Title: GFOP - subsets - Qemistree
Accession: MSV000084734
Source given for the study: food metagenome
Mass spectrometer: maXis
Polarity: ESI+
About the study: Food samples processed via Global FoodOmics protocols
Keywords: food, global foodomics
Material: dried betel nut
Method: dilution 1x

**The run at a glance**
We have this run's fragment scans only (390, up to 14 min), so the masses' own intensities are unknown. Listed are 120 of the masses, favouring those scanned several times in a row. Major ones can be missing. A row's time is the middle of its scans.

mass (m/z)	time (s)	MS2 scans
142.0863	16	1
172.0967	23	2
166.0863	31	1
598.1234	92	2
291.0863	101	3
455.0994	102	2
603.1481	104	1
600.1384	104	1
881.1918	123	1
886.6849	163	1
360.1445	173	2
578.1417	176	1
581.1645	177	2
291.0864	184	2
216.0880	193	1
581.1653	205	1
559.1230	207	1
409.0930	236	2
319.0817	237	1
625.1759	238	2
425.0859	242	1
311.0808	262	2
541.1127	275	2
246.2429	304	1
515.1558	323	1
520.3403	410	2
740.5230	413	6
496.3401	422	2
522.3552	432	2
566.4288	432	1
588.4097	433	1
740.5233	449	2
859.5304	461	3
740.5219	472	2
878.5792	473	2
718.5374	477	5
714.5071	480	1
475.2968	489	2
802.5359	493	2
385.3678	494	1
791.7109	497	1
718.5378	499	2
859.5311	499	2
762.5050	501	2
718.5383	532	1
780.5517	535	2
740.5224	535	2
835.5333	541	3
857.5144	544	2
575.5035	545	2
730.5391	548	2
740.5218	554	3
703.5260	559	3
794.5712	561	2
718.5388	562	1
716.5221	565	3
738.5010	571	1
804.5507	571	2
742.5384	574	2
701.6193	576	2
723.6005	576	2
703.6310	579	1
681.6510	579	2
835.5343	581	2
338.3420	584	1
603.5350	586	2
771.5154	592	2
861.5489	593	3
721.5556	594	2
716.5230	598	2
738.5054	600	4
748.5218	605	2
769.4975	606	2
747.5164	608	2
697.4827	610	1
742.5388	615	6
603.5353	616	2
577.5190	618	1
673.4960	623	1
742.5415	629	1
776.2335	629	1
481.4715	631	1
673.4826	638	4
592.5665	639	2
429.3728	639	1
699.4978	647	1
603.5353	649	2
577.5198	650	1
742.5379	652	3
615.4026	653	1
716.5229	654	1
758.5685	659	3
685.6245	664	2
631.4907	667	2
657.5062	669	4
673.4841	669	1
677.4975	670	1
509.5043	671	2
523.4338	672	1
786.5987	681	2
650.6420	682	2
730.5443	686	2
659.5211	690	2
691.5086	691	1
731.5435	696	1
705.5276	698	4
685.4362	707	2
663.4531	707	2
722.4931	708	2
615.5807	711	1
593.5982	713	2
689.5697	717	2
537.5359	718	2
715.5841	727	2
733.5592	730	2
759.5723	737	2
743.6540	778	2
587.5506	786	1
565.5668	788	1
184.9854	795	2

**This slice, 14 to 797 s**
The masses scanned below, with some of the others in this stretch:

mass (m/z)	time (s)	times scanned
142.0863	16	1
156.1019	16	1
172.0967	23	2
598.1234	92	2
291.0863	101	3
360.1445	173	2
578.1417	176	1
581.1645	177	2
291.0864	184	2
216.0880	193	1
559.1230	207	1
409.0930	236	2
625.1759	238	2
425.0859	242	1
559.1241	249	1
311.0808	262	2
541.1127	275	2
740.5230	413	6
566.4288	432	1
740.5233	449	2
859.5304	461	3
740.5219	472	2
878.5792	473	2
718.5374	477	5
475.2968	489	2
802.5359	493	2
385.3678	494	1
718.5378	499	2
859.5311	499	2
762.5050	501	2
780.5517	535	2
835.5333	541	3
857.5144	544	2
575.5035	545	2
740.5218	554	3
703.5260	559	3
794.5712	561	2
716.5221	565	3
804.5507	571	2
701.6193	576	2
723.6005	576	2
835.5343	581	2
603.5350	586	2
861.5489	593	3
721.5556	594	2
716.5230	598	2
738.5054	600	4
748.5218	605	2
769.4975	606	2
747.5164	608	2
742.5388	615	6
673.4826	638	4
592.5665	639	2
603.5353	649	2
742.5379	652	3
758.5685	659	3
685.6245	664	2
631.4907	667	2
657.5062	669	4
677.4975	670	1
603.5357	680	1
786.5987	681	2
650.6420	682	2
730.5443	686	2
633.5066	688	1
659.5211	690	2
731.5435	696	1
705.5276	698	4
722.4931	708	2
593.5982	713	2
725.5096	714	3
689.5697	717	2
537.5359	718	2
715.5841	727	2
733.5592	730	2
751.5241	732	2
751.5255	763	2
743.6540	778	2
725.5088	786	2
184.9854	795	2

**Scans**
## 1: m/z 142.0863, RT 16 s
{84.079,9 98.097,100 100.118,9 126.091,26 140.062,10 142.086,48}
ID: Ion C7H12NO2+, likely [M+H]+ of C7H11NO2; structure open. (p = 0.71).
Peak formulas, by exact mass:
98.097 = C6H12N+ loss of CO2
142.086 = precursor

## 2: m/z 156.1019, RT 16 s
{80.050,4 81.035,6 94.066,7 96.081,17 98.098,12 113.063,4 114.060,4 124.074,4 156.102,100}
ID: Ion C8H14NO2+, likely [M+H]+ of C8H13NO2; structure open.

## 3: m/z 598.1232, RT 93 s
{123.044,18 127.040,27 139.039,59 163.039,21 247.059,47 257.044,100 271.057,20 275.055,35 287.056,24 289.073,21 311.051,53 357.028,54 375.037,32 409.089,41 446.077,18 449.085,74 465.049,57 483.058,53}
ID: By mass alone: 127.040 C6H7O3+, 123.044 C7H7O2+. Tentative formulas, best first: C25H28NO14S+, score 0.10.

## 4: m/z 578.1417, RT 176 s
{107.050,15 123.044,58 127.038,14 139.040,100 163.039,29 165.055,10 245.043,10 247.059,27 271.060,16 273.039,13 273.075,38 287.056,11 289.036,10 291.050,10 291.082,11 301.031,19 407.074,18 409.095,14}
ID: By mass alone: 139.040 C7H7O3+, 123.044 C7H7O2+, 107.050 C7H7O+.

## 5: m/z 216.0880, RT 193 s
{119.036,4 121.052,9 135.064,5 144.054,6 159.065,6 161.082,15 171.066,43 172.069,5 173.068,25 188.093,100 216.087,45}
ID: Neutral losses: CO to 188.093, CH3NO to 171.066.

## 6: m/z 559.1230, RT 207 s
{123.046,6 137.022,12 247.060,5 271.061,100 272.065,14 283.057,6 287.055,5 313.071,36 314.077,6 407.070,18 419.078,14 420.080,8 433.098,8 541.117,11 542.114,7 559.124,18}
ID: Tentative composition C30H23O11+. (p = 0.51).
Peak formulas, by exact mass:
247.060 = C13H11O5+
271.061 = C15H11O5+
287.055 = C15H11O6+
313.071 = C17H13O6+
419.078 = C23H15O8+
559.124 = precursor

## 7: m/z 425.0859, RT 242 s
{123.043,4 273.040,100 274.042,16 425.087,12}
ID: Tentatively O=c1oc2cc(O)c3c(c2c2cc(O)c(O)cc12)OC(c1ccc(O)c(O)c1)C(O)C3 or a related isomer (C22H16O9, [M+H]+). (p = 0.51). Class: Flavonoids.
Peak formulas, by exact mass:
273.040 = C14H9O6+
425.087 = precursor
Possible structures for C22H16O9 [M+H]+ (probability):
O=c1oc2cc(O)c3c(c2c2cc(O)c(O)cc12)OC(c1ccc(O)c(O)c1)C(O)C3: 0.35
not listed: 0.65

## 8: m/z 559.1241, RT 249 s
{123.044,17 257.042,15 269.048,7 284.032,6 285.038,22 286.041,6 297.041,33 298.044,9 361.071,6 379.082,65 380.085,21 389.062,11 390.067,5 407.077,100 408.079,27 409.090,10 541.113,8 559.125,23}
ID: Ion C30H23O11+, likely [M+H]+ of C30H22O11; structure open. (p = 0.84).
Peak formulas, by exact mass:
123.044 = C7H7O2+
285.038 = C15H9O6+
297.041 = C16H9O6+
361.071 = C21H13O6+
379.082 = C21H15O7+
407.077 = C22H15O8+
409.090 = C22H17O8+
541.113 = C30H21O10+ loss of H2O
559.125 = precursor
Possible structures for C30H22O11 [M+H]+ (probability):
Abiesinol A, O=C1Oc2cc(O)c3c(c2C12c1c(O)cc(O)cc1OC2c1ccc(O)cc1)OC(c1ccc(O)c(O)c1)C(O)C3: 0.38
not listed: 0.62

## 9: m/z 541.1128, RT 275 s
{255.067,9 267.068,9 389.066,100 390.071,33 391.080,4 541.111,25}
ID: Tentative formulas, best first: C22H25N2O12S+, score 0.08.

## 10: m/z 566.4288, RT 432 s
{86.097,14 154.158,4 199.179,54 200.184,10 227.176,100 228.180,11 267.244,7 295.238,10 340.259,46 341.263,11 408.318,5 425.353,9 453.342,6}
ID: Ion C30H56N5O5+, likely [M+H]+ of C30H55N5O5; structure open. (p = 0.99). Class: Carboxylic acids and derivatives.
Peak formulas, by exact mass:
86.097 = C5H12N+
227.176 = C12H23N2O2+
267.244 = C16H31N2O+
295.238 = C17H31N2O2+
340.259 = C18H34N3O3+
408.318 = C18H42N5O5+
425.353 = C28H45N2O+
453.342 = C24H45N4O4+
Possible structures for C30H55N5O5 [M+H]+ (probability):
CC(C)CC1NC(=O)C(CC(C)C)NC(=O)C(CC(C)C)NC(=O)C(CC(C)C)NC(=O)C(CC(C)C)NC1=O: 0.19
Viscumamide, CCC(C)C1NC(=O)C(CC(C)C)NC(=O)C(C(C)CC)NC(=O)C(CC(C)C)NC(=O)C(CC(C)C)NC1=O: 0.13
Clavatustide C, CCC(C)C1NC(=O)C(CC(C)C)NC(=O)C(CC(C)C)NC(=O)C(CC(C)C)NC(=O)C(C(C)CC)NC1=O: 0.07
Cyclo-(L-Ile-Leu-Leu-Leu-Leu), CCC(C)C1NC(=O)C(CC(C)C)NC(=O)C(CC(C)C)NC(=O)C(CC(C)C)NC(=O)C(CC(C)C)NC1=O: 0.07
not listed: 0.54

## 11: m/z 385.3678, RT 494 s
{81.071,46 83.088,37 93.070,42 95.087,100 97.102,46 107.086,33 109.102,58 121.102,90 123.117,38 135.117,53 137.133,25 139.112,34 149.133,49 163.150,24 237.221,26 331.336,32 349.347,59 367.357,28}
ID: Ion C24H49O3+, likely [M+H]+ of C24H48O3; structure open. (p = 0.91). Class: Fatty Acyls.
Peak formulas, by exact mass:
93.070 = C7H9+
97.102 = C7H13+
107.086 = C8H11+
109.102 = C8H13+
121.102 = C9H13+
123.117 = C9H15+
135.117 = C10H15+
137.133 = C10H17+
139.112 = C9H15O+
149.133 = C11H17+
331.336 = C24H43+ loss of 3 H2O
349.347 = C24H45O+ loss of 2 H2O
367.357 = C24H47O2+ loss of H2O
Possible structures for C24H48O3 [M+H]+ (probability):
24-hydroxytetracosanoate, O=C(O)CCCCCCCCCCCCCCCCCCCCCCCO: 0.20
8-hydroxytetracosanoic acid, CCCCCCCCCCCCCCCCC(O)CCCCCCC(=O)O: 0.04
not listed: 0.76

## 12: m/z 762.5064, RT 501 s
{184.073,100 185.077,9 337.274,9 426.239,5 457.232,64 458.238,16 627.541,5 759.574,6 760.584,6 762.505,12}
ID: The ion is C41H74NNaO8P+. (p = 0.93). Class: Glycerophospholipids.
Peak formulas, by exact mass:
337.274 = C21H37O3+
457.232 = C21H39NaO7P+
762.505 = precursor

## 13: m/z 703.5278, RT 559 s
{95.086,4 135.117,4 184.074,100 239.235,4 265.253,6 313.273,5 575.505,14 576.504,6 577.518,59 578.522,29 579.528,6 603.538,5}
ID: Tentative formulas, best first: C38H75N2O7S+, score 0.16.

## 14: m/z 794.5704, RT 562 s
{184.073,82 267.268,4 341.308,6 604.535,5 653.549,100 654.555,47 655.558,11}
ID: The ion is C45H81NO8P+.

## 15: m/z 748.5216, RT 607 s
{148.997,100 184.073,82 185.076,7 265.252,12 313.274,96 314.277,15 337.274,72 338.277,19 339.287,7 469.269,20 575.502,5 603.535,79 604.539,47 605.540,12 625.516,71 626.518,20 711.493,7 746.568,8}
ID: A weak lead: PE O-36:4, C41H76NO7P, [M+Na]+. This ion alone may not settle the call. (p = 0.69).
Peak formulas, by exact mass:
148.997 = C2H7NaO4P+
265.252 = C18H33O+
313.274 = C19H37O3+
337.274 = C21H37O3+
339.287 = C19H40NaO3+
469.269 = C23H43NaO6P+

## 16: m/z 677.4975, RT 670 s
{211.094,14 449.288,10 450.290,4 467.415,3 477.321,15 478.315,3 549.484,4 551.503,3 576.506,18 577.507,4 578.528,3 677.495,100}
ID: Tentative composition C38H70NaO8+. (p = 0.68).
Peak formulas, by exact mass:
211.094 = C9H16NaO4+
449.288 = C24H42NaO6+
477.321 = C26H46NaO6+
549.484 = C33H66NaO4+
677.495 = precursor

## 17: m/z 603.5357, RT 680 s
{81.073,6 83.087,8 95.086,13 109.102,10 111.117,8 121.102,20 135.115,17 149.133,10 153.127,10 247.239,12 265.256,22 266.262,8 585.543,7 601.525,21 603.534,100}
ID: Tentative composition C39H71O4+. This spectrum alone may not be enough to confirm it.

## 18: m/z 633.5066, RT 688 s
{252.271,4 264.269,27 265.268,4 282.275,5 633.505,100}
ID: Probably HexCer 28:1;O2, C34H65NO8, as [M+NH4]+. (p = 0.81).
Peak formulas, by exact mass:
264.269 = C18H34N+
633.505 = precursor

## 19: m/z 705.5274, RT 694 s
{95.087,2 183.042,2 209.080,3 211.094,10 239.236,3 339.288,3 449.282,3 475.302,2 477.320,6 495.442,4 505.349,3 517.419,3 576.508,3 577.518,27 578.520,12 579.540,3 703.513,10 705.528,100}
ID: Tentative composition C40H74NaO8+.
Peak formulas, by exact mass:
209.080 = C9H14NaO4+
211.094 = C9H16NaO4+
239.236 = C16H31O+
475.302 = C26H44NaO6+
477.320 = C26H46NaO6+
495.442 = C31H59O4+
505.349 = C28H50NaO6+
705.528 = precursor

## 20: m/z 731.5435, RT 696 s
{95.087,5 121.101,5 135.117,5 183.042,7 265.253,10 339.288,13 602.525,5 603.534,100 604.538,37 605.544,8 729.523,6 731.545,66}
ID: Tentative composition C42H76NaO8+. (p = 0.53).
Peak formulas, by exact mass:
121.101 = C9H13+
135.117 = C10H15+
265.253 = C18H33O+
731.545 = precursor

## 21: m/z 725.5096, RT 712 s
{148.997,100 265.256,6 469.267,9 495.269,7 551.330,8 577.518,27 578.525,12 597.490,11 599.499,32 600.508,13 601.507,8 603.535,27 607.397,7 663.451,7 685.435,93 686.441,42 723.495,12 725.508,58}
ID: Ion C39H75NaO8P+, likely [M+Na]+ of C39H75O8P; structure open. (p = 0.92). Class: Glycerophospholipids.
Peak formulas, by exact mass:
148.997 = C2H7NaO4P+
469.267 = C23H43NaO6P+
599.499 = C37H68NaO4+
603.535 = C37H72NaO4+
725.508 = precursor

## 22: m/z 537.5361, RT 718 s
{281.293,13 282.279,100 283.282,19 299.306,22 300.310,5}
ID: Tentatively N-[2-(hexadecanoylamino)ethyl]hexadecanamide, CCCCCCCCCCCCCCCC(=O)NCCNC(=O)CCCCCCCCCCCCCCC or a related isomer (C34H68N2O2, [M+H]+). (p = 0.68). Class: Fatty Acyls.
Peak formulas, by exact mass:
282.279 = C18H36NO+
299.306 = C18H39N2O+

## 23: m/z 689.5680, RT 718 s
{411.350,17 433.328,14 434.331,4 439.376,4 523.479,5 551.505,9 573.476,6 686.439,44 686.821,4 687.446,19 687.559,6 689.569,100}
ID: Tentative composition C41H78NaO6+. A better scan would help confirm this.

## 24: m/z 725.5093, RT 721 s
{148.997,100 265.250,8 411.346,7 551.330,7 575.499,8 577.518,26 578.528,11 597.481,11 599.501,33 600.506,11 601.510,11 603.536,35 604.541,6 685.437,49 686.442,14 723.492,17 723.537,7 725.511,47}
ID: Ion C39H75NaO8P+, likely [M+Na]+ of C39H75O8P; structure open. (p = 0.93). Class: Glycerophospholipids.
Peak formulas, by exact mass:
148.997 = C2H7NaO4P+
265.250 = C16H34NaO+
599.501 = C37H68NaO4+
603.536 = C37H72NaO4+
725.511 = precursor

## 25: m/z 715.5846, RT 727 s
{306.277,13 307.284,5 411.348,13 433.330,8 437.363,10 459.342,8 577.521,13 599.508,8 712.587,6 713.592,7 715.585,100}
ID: The ion is C43H80NaO6+. A better scan would help confirm this.

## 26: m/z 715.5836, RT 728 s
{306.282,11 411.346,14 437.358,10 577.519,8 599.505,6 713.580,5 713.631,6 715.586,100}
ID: Tentative composition C43H80NaO6+.
Peak formulas, by exact mass:
437.358 = C25H50NaO4+

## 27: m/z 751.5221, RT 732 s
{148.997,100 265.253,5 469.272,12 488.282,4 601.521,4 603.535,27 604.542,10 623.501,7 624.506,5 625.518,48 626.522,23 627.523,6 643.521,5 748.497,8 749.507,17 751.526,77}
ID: Ion C41H77NaO8P+, likely [M+Na]+ of C41H77O8P; structure open. (p = 0.99). Class: Glycerophospholipids.
Peak formulas, by exact mass:
148.997 = C2H7NaO4P+
265.253 = C18H33O+
469.272 = C25H42O6P+
601.521 = C39H69O4+
643.521 = C39H73NaO3P+
751.526 = precursor

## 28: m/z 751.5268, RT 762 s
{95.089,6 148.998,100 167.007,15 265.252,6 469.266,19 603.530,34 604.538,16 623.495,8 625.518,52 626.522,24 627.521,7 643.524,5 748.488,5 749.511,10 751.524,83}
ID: Ion C41H77NaO8P+, likely [M+Na]+ of C41H77O8P; structure open. (p = 0.98). Class: Glycerophospholipids.
Peak formulas, by exact mass:
148.998 = C2H7NaO4P+
167.007 = C2H9NaO5P+
751.524 = precursor

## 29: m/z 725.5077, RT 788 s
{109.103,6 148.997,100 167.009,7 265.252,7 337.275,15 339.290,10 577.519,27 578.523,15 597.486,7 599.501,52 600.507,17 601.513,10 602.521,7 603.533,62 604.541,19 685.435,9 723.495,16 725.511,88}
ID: Ion C39H75NaO8P+, likely [M+Na]+ of C39H75O8P; structure open. (p = 0.93). Class: Glycerophospholipids.
Peak formulas, by exact mass:
148.997 = C2H7NaO4P+
167.009 = C2H9NaO5P+
337.275 = C21H37O3+
339.290 = C21H39O3+
599.501 = C37H68NaO4+
603.533 = C37H72NaO4+
725.511 = precursor

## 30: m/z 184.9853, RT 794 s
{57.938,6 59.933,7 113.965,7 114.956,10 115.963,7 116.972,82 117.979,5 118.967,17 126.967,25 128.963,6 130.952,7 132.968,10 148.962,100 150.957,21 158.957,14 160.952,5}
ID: Reads as inorganic or metal-containing ion. (p = 0.80)

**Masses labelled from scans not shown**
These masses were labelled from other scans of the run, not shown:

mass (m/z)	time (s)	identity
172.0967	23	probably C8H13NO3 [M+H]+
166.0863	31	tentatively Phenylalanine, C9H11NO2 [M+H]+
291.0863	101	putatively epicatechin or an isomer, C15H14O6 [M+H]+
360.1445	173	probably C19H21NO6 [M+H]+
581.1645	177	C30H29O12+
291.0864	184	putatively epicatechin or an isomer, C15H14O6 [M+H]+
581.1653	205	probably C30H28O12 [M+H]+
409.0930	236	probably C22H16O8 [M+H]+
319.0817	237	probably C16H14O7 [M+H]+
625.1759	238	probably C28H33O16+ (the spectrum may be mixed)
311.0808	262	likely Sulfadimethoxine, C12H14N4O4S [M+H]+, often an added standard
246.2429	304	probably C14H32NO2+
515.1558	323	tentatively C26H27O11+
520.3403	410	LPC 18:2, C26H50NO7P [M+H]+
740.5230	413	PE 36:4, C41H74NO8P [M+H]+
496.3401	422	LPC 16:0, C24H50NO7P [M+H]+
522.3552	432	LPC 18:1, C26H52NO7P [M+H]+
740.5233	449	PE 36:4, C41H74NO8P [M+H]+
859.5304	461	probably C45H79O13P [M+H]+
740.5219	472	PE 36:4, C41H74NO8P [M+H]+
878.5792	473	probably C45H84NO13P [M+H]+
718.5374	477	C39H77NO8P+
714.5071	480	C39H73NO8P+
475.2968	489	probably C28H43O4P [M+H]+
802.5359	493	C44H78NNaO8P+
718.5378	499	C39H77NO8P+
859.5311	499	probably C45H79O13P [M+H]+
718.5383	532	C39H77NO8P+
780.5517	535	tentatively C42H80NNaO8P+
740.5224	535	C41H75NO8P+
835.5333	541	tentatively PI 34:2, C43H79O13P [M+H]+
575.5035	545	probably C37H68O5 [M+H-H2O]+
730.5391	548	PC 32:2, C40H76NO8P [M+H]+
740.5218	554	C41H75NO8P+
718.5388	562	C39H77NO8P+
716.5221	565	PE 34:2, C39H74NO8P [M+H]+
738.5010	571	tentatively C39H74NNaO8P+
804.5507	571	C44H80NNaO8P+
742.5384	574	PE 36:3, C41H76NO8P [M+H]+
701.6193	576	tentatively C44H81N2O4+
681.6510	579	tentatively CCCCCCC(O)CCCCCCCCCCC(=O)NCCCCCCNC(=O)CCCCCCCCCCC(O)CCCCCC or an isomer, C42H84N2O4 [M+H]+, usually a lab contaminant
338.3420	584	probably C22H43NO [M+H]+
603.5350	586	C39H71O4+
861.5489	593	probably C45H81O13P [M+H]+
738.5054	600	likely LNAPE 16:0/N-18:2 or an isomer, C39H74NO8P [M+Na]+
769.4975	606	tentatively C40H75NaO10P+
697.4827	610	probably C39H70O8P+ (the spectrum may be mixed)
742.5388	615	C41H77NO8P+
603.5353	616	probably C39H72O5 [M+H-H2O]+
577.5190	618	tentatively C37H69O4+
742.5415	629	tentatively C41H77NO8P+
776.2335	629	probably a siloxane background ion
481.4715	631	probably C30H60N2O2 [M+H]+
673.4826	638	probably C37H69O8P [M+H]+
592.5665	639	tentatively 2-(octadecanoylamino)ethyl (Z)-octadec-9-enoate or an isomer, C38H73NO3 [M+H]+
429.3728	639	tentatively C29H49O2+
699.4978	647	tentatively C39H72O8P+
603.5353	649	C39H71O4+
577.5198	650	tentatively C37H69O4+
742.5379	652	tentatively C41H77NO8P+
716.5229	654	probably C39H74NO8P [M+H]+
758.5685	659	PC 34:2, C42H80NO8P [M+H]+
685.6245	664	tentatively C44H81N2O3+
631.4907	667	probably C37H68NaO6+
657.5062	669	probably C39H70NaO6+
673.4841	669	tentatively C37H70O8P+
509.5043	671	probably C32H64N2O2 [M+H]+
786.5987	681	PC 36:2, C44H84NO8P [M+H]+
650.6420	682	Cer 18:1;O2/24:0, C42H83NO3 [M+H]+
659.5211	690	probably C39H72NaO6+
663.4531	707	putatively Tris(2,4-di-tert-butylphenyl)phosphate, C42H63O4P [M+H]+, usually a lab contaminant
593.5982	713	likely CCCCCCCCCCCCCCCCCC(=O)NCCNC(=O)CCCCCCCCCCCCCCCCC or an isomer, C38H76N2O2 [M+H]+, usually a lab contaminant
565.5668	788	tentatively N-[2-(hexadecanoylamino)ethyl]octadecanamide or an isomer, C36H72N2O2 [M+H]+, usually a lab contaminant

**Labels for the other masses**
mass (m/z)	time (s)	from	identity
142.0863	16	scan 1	probably C7H11NO2 [M+H]+
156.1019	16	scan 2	probably C8H13NO2 [M+H]+
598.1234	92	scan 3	no label
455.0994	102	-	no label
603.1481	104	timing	probably [2M+Na]+ of the molecule that gives 291.0863 (putatively epicatechin or an isomer)
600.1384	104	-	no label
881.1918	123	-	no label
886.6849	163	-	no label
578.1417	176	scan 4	no label
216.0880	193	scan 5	no label
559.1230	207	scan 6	tentatively C30H23O11+
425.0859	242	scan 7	tentatively O=c1oc2cc(O)c3c(c2c2cc(O)c(O)cc12)OC(c1ccc(O)c(O)c1)C(O)C3 or an isomer, C22H16O9 [M+H]+
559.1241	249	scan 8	probably C30H22O11 [M+H]+
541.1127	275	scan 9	no label
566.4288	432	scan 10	probably C30H55N5O5 [M+H]+
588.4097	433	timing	probably [M+Na]+ of the molecule that gives 566.4288 (C30H55N5O5)
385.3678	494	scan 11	probably C24H48O3 [M+H]+
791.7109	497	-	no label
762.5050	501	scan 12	C41H74NNaO8P+
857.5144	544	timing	probably [M+Na]+ of the molecule that gives 835.5333 (tentatively PI 34:2)
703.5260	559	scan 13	no label
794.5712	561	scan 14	probably C45H81NO8P+
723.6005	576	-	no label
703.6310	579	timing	probably [M+Na]+ of the molecule that gives 681.6510 (C42H84N2O4), usually a lab contaminant
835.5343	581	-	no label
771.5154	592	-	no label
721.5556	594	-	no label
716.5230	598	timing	probably [M+H]+ of the molecule that gives 738.5054 (likely LNAPE 16:0/N-18:2 or an isomer)
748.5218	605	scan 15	tentatively PE O-36:4, C41H76NO7P [M+Na]+
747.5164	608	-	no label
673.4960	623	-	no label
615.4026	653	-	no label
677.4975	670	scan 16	tentatively C38H70NaO8+
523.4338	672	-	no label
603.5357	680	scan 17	tentatively C39H71O4+
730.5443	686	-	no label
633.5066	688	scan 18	likely HexCer 28:1;O2, C34H65NO8 [M+NH4]+
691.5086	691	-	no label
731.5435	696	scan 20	tentatively C42H76NaO8+
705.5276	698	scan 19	tentatively C40H74NaO8+
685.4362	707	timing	probably [M+Na]+ of the molecule that gives 663.4531 (putatively Tris(2,4-di-tert-butylphenyl)phosphate), usually a lab contaminant
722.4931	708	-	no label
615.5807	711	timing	probably [M+Na]+ of the molecule that gives 593.5982 (C38H76N2O2), usually a lab contaminant
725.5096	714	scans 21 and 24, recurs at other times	probably C39H75O8P [M+Na]+ (perhaps background, or a peak's tail)
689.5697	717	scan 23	tentatively C41H78NaO6+
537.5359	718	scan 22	tentatively N-[2-(hexadecanoylamino)ethyl]hexadecanamide or an isomer, C34H68N2O2 [M+H]+, usually a lab contaminant
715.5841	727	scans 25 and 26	probably C43H80NaO6+
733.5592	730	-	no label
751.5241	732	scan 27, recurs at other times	probably C41H77O8P [M+Na]+ (perhaps background, or a peak's tail)
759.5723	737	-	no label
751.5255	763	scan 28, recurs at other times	probably C41H77O8P [M+Na]+ (perhaps background, or a peak's tail)
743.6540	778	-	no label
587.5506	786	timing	probably [M+Na]+ of the molecule that gives 565.5668 (tentatively N-[2-(hexadecanoylamino)ethyl]octadecanamide or an isomer), usually a lab contaminant
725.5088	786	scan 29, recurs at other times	probably C39H75O8P [M+Na]+ (perhaps background, or a peak's tail)
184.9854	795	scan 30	probably an inorganic or metal-containing ion

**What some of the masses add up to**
- At 101 s, 2 masses probably come from one molecule, putatively epicatechin or an isomer (C15H14O6): 291.0863 [M+H]+ and 603.1481 [2M+Na]+.
- At 432 s, 2 masses probably come from one molecule, C30H55N5O5: 566.4288 [M+H]+ and 588.4097 [M+Na]+.
- At 541 s, 2 masses probably come from one molecule, tentatively PI 34:2 (C43H79O13P): 835.5333 [M+H]+ and 857.5144 [M+Na]+.
- At 579 s, 2 masses probably come from one molecule, tentatively CCCCCCC(O)CCCCCCCCCCC(=O)NCCCCCCNC(=O)CCCCCCCCCCC(O)CCCCCC or an isomer (C42H84N2O4), usually a lab contaminant: 681.6510 [M+H]+ and 703.6310 [M+Na]+.
- At 600 s, 2 masses probably come from one molecule, likely LNAPE 16:0/N-18:2 or an isomer (C39H74NO8P): 738.5054 [M+Na]+ and 716.5230 [M+H]+.
- At 707 s, 2 masses probably come from one molecule, putatively Tris(2,4-di-tert-butylphenyl)phosphate (C42H63O4P), usually a lab contaminant: 663.4531 [M+H]+ and 685.4362 [M+Na]+.
- At 713 s, 2 masses probably come from one molecule, likely CCCCCCCCCCCCCCCCCC(=O)NCCNC(=O)CCCCCCCCCCCCCCCCC or an isomer (C38H76N2O2), usually a lab contaminant: 593.5982 [M+H]+ and 615.5807 [M+Na]+.
- At 788 s, 2 masses probably come from one molecule, tentatively N-[2-(hexadecanoylamino)ethyl]octadecanamide or an isomer (C36H72N2O2), usually a lab contaminant: 565.5668 [M+H]+ and 587.5506 [M+Na]+.